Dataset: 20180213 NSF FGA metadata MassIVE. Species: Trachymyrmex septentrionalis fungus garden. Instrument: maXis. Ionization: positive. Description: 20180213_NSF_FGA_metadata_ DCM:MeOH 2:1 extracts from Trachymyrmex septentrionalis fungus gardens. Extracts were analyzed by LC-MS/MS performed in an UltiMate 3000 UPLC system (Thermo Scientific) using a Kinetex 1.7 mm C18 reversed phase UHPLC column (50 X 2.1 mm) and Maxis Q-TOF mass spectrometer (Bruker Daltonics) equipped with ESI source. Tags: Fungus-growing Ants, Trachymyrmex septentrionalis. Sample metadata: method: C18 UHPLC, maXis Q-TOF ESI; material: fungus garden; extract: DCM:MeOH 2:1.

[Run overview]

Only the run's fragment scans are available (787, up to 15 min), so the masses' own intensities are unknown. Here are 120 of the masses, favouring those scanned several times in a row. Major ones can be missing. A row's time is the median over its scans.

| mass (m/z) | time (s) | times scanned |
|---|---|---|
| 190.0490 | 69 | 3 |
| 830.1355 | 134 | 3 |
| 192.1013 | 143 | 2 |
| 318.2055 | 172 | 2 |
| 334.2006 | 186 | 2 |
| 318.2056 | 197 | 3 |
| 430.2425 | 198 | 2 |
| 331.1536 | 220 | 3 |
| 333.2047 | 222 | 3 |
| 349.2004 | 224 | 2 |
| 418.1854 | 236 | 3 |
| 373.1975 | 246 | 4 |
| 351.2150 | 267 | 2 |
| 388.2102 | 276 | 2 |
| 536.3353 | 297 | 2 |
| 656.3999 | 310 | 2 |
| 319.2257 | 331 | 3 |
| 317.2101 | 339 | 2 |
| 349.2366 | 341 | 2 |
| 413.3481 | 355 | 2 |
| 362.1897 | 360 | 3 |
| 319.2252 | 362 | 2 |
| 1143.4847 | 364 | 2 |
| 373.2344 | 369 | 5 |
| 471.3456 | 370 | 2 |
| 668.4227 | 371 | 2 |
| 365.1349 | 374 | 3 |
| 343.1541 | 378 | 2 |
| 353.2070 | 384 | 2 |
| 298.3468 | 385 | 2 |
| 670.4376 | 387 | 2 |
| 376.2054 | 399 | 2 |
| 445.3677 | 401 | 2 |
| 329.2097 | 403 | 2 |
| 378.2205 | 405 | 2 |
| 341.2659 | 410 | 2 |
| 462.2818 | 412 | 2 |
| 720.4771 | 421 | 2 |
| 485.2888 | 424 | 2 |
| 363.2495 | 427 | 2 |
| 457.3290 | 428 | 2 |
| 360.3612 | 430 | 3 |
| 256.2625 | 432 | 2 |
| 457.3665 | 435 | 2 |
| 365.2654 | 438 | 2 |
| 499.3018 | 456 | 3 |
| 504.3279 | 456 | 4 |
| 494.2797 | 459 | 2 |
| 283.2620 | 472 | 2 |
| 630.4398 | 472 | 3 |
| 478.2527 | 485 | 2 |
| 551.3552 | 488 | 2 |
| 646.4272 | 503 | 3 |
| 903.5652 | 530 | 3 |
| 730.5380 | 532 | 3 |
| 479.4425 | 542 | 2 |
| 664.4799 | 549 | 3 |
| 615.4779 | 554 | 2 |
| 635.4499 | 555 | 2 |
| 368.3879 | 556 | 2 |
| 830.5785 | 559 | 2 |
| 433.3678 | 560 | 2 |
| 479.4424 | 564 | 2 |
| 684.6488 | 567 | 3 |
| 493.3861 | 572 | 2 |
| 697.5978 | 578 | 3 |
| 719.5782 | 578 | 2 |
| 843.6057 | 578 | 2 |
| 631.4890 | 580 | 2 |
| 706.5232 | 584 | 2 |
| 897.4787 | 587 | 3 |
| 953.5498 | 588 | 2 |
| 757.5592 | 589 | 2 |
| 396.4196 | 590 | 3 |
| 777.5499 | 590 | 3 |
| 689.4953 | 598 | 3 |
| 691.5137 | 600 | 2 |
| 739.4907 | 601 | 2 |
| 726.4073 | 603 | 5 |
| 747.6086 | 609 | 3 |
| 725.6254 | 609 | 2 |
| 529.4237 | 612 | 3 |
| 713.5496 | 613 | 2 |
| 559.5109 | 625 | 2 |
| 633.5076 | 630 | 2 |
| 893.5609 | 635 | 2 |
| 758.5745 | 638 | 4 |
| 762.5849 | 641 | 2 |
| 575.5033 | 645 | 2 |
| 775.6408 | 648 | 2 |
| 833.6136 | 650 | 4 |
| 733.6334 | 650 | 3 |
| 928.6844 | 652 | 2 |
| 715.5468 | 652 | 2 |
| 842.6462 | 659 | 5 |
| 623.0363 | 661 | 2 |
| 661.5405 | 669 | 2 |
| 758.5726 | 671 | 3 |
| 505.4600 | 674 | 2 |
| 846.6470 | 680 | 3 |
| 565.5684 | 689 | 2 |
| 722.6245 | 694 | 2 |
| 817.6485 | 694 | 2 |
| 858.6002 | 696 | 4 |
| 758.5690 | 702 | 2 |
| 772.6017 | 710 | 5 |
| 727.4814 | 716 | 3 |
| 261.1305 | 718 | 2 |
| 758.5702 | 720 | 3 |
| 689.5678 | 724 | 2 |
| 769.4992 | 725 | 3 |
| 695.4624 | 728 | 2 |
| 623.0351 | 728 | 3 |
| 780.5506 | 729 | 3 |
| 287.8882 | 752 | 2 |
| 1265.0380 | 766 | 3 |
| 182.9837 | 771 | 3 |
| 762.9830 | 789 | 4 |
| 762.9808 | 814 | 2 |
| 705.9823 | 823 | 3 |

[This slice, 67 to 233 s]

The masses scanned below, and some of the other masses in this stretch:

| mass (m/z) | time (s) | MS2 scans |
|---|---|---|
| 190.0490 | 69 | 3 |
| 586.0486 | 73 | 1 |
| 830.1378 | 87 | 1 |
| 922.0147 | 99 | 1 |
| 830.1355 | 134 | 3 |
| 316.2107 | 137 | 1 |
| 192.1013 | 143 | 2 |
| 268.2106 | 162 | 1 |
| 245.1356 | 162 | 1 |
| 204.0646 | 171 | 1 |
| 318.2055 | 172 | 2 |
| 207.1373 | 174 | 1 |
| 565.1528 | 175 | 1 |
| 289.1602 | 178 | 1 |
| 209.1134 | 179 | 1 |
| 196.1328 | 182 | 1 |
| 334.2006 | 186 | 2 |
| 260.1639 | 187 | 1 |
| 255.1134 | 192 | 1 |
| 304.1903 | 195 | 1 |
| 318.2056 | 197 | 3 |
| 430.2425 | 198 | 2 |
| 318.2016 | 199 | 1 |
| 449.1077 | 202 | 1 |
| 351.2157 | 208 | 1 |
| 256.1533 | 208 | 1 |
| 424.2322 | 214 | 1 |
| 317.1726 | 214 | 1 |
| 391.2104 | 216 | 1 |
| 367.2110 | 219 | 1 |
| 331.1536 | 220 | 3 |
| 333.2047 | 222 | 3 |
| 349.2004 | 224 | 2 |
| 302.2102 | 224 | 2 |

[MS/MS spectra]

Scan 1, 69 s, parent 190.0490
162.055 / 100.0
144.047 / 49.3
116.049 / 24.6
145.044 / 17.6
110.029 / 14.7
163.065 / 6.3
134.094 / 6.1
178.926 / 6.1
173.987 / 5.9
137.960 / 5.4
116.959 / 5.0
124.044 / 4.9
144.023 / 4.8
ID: [M+H]+ of C10H7NO3, probably Kynurenic acid, O=C(O)c1cc(=O)c2ccccc2[nH]1. Class: Quinolines and derivatives. A better scan would help confirm this.
Possible structures for C10H7NO3 [M+H]+ (probability): Kynurenic acid, O=C(O)c1cc(=O)c2ccccc2[nH]1 83% | other 17%
Assigned peaks: 116.049 = C8H6N+ loss of C2H2O3 | 162.055 = C9H8NO2+ loss of CO

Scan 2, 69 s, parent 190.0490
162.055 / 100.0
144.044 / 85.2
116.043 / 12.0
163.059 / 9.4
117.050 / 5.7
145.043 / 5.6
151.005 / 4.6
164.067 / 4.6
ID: [M+H]+ of C10H7NO3, probably Kynurenic acid, O=C(O)c1cc(=O)c2ccccc2[nH]1. Class: Quinolines and derivatives. A better scan would help confirm this.
Possible structures for C10H7NO3 [M+H]+ (probability): Kynurenic acid, O=C(O)c1cc(=O)c2ccccc2[nH]1 83% | other 17%
Assigned peaks: 144.044 = C9H6NO+ loss of CH2O2 | 162.055 = C9H8NO2+ loss of CO

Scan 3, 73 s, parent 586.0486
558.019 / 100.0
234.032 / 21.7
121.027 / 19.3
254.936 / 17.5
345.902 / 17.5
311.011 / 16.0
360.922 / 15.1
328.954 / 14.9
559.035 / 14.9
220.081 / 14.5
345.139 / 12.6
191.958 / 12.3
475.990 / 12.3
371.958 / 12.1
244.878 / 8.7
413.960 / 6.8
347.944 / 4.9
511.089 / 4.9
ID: Losses from the precursor: HCN to 559.035, C2H4 to 558.019. No confident formula. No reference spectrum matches.

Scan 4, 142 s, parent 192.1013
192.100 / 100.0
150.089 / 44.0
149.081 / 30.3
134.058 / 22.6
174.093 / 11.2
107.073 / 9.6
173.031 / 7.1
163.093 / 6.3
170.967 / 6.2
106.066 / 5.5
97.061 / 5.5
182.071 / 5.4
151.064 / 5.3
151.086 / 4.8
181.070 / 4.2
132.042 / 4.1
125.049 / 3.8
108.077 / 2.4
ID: Ion formula C11H14NO2+; adduct and structure open. A better scan would help confirm this.

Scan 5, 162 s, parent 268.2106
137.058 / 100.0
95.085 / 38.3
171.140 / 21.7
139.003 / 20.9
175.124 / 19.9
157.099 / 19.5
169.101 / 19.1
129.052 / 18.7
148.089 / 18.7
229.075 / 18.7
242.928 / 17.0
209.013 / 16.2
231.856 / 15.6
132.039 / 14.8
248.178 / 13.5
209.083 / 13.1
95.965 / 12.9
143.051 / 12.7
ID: Fragments with one fitting formula: 95.085 C7H11+. No confident formula. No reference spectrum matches.

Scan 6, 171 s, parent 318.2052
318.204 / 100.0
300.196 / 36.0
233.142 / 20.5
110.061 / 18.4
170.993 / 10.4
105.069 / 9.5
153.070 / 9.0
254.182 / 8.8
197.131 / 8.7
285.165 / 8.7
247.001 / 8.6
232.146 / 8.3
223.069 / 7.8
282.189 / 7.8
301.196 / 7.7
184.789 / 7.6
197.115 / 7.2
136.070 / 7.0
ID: Ion formula probably C19H28NO3+.
Assigned peaks: 105.069 = C8H9+ | 110.061 = C6H8NO+ | 153.070 = C12H9+ | 197.115 = C11H17O3+ loss of C8H11N | 197.131 = C15H17+ loss of C4H11NO3 | 300.196 = C19H26NO2+ loss of H2O | 318.204 = precursor

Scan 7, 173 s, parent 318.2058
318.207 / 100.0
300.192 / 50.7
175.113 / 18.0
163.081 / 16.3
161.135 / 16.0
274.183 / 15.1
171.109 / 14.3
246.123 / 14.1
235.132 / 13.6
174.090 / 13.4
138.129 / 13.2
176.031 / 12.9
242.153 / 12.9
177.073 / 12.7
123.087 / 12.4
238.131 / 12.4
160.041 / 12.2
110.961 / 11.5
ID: Ion formula probably C19H28NO3+.

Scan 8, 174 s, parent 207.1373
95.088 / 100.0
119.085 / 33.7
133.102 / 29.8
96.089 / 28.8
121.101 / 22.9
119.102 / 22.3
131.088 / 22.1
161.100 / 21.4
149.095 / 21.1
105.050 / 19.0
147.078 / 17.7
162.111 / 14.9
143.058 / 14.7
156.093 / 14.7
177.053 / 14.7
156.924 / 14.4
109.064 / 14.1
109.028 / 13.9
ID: Ion formula probably C13H19O2+. Much of the strong signal is not assigned to this ion.

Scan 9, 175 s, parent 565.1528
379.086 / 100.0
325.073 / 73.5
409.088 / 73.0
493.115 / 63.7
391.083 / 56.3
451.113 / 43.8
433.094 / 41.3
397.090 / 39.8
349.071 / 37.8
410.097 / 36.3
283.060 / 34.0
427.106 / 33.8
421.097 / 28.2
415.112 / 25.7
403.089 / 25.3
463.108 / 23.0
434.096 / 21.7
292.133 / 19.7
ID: [M+H]+ of C26H28O14: Schaftoside, O=c1cc(-c2ccc(O)cc2)oc2c(C3OCC(O)C(O)C3O)c(O)c(C3OC(CO)C(O)C(O)C3O)c(O)c12, or an isomer much like it.
Possible structures for C26H28O14 [M+H]+ (probability): Schaftoside, O=c1cc(-c2ccc(O)cc2)oc2c(C3OCC(O)C(O)C3O)c(O)c(C3OC(CO)C(O)C(O)C3O)c(O)c12 45% | Isoschaftoside, O=c1cc(-c2ccc(O)cc2)oc2c(C3OC(CO)C(O)C(O)C3O)c(O)c(C3OCC(O)C(O)C3O)c(O)c12 19% | Apigenin 6-C-glucoside 8-C-arabinoside, O=c1cc(-c2ccc(O)cc2)oc2c(C3OC(CO)C(O)C3O)c(O)c(C3OC(CO)C(O)C(O)C3O)c(O)c12 10% | O=c1c(C2OCC(O)C(O)C2O)c(-c2ccc(O)cc2)oc2cc(O)c(C3OC(CO)C(O)C(O)C3O)c(O)c12 8% | O=c1c(C2OCC(O)C(O)C2O)c(-c2ccc(O)cc2)oc2c(C3OC(CO)C(O)C(O)C3O)c(O)cc(O)c12 5% | other 13%
Assigned peaks: 283.060 = C16H11O5+ | 325.073 = C18H13O6+ | 379.086 = C14H19O12+ loss of C12H10O2 | 391.083 = C15H19O12+ loss of C11H10O2 | 397.090 = C21H17O8+ loss of C5H12O6 | 403.089 = C16H19O12+ loss of C10H10O2 | 421.097 = C16H21O13+ loss of C10H8O | 427.106 = C15H23O14+ loss of C11H6 | 463.108 = C18H23O14+ loss of C8H6 | 493.115 = C26H21O10+

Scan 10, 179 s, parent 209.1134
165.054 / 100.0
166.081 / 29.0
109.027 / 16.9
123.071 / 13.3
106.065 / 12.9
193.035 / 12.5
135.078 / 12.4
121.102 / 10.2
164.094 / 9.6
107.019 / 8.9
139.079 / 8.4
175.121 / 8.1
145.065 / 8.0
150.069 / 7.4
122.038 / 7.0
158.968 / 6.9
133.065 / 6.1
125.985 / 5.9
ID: No confident formula. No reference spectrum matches.

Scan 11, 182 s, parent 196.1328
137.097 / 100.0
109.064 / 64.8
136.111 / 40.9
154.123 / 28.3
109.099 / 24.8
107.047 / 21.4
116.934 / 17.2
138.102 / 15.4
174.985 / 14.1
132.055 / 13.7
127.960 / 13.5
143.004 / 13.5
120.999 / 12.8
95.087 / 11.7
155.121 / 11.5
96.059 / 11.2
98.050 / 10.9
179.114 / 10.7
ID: Ion formula C11H18NO2+; adduct and structure open.
Assigned peaks: 95.087 = C7H11+ loss of C4H7NO2 | 109.064 = C7H9O+ loss of C4H9NO | 136.111 = C9H14N+ loss of C2H4O2 | 137.097 = C9H13O+ loss of C2H5NO | 154.123 = C9H16NO+ loss of C2H2O

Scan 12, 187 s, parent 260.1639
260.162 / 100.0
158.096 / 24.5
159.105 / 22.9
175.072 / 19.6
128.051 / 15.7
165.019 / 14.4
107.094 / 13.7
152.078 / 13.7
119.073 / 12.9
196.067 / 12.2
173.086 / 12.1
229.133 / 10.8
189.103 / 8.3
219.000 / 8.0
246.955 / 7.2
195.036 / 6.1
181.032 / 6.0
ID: Ion formula probably C16H22NO2+.

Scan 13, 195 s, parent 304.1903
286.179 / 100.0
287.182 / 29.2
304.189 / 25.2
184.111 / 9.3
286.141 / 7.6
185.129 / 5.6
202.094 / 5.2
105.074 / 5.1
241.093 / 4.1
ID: Ion formula probably C18H26NO3+.
Assigned peaks: 184.111 = C13H14N+ loss of C5H12O3 | 286.179 = C18H24NO2+ loss of H2O | 304.189 = precursor

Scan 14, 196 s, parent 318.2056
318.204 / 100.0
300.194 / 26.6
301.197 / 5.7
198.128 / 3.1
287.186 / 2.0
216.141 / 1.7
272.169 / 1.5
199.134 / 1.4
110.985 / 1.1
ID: Ion formula probably C19H28NO3+. A better scan would help confirm this.
Assigned peaks: 198.128 = C14H16N+ loss of C5H12O3 | 300.194 = C19H26NO2+ loss of H2O | 318.204 = precursor

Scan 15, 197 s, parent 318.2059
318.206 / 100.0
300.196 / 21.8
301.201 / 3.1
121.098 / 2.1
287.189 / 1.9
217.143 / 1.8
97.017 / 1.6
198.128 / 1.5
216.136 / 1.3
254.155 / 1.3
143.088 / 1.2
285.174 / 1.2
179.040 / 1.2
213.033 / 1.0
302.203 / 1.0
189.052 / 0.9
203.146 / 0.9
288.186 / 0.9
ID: Ion formula probably C19H28NO3+.
Assigned peaks: 198.128 = C14H16N+ loss of C5H12O3 | 216.136 = C14H18NO+ loss of C5H10O2 | 254.155 = C17H20NO+ | 300.196 = C19H26NO2+ loss of H2O | 318.206 = precursor

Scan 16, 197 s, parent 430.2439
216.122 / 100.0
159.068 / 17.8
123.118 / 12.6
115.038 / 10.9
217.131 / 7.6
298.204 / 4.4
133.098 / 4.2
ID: [M+H]+ of C21H35NO8, probably COC(=O)CCC(=O)OCCN1C(C)(C)CC(OC(=O)CCC(=O)OC)CC1(C)C.
Possible structures for C21H35NO8 [M+H]+ (probability): COC(=O)CCC(=O)OCCN1C(C)(C)CC(OC(=O)CCC(=O)OC)CC1(C)C 74% | other 26%
Assigned peaks: 115.038 = C5H7O3+ | 123.118 = C9H15+ | 216.122 = C10H18NO4+

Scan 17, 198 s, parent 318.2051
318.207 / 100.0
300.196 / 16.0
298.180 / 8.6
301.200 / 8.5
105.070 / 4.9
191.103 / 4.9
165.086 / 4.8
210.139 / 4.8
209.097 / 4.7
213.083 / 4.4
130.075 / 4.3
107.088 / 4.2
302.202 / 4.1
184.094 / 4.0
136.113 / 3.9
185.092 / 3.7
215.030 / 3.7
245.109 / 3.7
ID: Ion formula probably C19H28NO3+.

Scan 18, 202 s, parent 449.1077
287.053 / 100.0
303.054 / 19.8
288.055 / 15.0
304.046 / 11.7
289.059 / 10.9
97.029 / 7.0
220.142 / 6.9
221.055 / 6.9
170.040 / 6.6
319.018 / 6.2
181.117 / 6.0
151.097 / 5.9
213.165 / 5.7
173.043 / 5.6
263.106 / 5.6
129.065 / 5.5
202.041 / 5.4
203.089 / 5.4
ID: Ion formula C21H21O11+; adduct and structure open. Class: Flavonoids.
Assigned peaks: 97.029 = C5H5O2+ | 173.043 = C7H9O5+ | 263.106 = C18H15O2+ loss of C3H6O9 | 287.053 = C15H11O6+ loss of C6H10O5

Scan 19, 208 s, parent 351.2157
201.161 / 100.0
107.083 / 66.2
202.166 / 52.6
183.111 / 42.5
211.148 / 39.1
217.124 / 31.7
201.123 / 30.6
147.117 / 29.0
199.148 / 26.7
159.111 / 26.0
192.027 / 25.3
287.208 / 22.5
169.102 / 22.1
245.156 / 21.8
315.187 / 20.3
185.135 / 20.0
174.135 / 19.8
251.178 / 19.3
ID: Ion formula C20H31O5+; adduct and structure open. Much of the strong signal is not assigned to this ion.

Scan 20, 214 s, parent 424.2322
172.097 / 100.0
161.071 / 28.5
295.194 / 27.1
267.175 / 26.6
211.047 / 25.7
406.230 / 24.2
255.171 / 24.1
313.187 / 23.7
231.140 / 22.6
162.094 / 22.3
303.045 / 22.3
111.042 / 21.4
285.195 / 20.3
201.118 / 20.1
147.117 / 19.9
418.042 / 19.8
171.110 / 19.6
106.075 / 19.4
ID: Ion formula probably C22H34NO7+.

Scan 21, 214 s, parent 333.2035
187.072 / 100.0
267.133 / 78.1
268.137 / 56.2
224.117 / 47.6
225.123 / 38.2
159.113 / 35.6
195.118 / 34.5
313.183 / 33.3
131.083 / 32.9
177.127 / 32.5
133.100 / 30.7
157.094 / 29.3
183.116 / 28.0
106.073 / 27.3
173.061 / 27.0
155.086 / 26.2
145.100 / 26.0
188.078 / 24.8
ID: Ion formula probably C20H29O4+. A better scan would help confirm this. Much of the strong signal is not assigned to this ion.

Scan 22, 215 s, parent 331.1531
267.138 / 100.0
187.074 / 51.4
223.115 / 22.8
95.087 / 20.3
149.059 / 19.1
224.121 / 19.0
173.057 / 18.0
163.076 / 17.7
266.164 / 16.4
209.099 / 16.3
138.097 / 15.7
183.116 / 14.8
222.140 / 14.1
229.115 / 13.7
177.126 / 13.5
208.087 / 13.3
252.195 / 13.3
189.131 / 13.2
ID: Likely formula C19H22O5 ([M+H]+, ion C19H23O5+).

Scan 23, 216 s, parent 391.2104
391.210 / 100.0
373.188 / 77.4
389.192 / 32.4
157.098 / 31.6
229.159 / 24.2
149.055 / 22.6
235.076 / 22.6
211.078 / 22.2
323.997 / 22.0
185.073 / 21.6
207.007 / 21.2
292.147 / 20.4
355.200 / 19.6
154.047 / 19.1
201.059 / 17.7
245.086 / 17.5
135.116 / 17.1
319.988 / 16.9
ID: Losses from the precursor: C6H10O5 to 229.159. No confident formula. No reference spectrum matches.

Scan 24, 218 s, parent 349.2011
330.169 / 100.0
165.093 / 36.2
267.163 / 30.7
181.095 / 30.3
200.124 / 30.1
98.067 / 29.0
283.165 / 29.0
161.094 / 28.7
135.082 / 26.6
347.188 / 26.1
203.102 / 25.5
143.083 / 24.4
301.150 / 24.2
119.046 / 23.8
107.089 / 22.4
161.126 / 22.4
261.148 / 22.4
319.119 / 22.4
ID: No confident formula. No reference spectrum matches.

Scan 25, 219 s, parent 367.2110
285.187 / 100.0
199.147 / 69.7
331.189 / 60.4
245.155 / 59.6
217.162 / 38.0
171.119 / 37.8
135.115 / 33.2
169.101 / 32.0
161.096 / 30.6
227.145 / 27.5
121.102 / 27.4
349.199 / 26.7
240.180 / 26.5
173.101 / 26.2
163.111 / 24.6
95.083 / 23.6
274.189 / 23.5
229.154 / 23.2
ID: Likely formula C20H30O6 ([M+H]+, ion C20H31O6+).

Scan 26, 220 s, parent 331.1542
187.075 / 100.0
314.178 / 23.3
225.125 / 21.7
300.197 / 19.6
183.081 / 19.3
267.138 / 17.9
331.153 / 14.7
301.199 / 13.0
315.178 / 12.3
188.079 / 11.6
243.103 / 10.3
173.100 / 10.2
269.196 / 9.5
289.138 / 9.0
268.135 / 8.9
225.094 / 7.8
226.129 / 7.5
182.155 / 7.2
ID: Ion formula probably C19H23O5+.
Assigned peaks: 183.081 = C13H11O+ loss of C6H12O4 | 187.075 = C12H11O2+ loss of C7H12O3 | 243.103 = C15H15O3+ loss of C4H8O2 | 267.138 = C18H19O2+ loss of CH2O2 + H2O | 331.153 = precursor

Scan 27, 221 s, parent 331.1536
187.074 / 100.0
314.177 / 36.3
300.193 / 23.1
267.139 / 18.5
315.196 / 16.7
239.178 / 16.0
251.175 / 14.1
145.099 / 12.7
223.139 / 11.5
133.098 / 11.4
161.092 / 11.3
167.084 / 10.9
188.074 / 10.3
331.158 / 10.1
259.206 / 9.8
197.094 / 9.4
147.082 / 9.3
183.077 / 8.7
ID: Ion formula C19H23O5+; adduct and structure open.

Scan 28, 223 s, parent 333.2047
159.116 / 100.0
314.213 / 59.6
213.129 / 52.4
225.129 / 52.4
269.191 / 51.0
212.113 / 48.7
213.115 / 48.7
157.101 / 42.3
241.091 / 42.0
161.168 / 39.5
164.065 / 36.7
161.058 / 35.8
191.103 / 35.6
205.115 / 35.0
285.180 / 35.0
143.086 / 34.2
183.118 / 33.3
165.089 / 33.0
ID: Likely formula C20H28O4 ([M+H]+, ion C20H29O4+). Much of the strong signal is not assigned to this ion.

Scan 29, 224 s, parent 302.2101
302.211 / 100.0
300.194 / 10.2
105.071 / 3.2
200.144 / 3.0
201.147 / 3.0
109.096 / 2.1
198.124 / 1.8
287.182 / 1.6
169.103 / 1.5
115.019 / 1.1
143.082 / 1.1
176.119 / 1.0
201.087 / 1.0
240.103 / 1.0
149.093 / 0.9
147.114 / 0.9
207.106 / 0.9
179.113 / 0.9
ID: Ion formula probably C19H28NO2+.

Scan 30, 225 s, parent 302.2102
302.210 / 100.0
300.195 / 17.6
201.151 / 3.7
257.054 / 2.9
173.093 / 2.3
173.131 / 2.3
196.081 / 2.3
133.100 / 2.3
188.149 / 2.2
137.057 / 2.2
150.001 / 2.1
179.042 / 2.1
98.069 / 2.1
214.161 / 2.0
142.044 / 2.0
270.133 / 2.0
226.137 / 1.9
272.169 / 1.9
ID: Formula candidates: C19H28NO2+, score 0.41. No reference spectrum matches.

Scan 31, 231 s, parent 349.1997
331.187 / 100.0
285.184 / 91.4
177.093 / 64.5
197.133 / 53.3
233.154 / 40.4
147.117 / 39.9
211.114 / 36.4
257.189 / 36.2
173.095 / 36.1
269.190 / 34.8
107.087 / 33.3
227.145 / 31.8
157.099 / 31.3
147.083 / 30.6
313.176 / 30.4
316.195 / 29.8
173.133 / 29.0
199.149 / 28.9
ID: Likely formula C20H28O5 ([M+H]+, ion C20H29O5+).

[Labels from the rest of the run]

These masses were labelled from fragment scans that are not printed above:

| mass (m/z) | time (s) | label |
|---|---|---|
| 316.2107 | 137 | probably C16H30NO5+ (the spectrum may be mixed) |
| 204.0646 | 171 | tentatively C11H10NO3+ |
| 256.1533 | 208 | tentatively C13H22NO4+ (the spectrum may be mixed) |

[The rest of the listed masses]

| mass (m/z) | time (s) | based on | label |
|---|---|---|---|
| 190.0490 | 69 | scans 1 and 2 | likely Kynurenic acid, C10H7NO3 [M+H]+ |
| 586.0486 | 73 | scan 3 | unknown |
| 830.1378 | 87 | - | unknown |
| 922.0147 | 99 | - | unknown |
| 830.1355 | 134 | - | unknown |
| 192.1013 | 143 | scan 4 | probably C11H14NO2+ |
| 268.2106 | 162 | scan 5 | unknown |
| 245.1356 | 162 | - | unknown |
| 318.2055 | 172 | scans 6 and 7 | tentatively C19H28NO3+ |
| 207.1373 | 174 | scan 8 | tentatively C13H19O2+ (the spectrum may be mixed) |
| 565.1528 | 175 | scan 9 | Schaftoside or an isomer, C26H28O14 [M+H]+ |
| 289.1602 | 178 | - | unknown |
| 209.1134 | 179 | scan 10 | unknown |
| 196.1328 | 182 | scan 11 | C11H18NO2+ |
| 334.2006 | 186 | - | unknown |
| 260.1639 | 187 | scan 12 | tentatively C16H22NO2+ |
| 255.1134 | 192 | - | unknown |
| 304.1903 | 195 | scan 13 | tentatively C18H26NO3+ |
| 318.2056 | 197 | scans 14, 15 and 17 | tentatively C19H28NO3+ |
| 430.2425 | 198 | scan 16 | likely COC(=O)CCC(=O)OCCN1C(C)(C)CC(OC(=O)CCC(=O)OC)CC1(C)C, C21H35NO8 [M+H]+, usually a lab contaminant |
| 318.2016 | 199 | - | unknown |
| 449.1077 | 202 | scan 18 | C21H21O11+ |
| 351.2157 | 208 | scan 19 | probably C20H31O5+ (the spectrum may be mixed) |
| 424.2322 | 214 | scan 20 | tentatively C22H34NO7+ |
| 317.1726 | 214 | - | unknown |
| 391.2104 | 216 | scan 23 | unknown |
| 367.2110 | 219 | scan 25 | probably C20H30O6 [M+H]+ |
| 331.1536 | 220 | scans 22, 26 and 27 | probably C19H22O5 [M+H]+ |
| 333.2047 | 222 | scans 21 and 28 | probably C20H28O4 [M+H]+ (the spectrum may be mixed) |
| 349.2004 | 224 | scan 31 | probably C20H28O5 [M+H]+ |
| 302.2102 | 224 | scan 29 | tentatively C19H28NO2+ |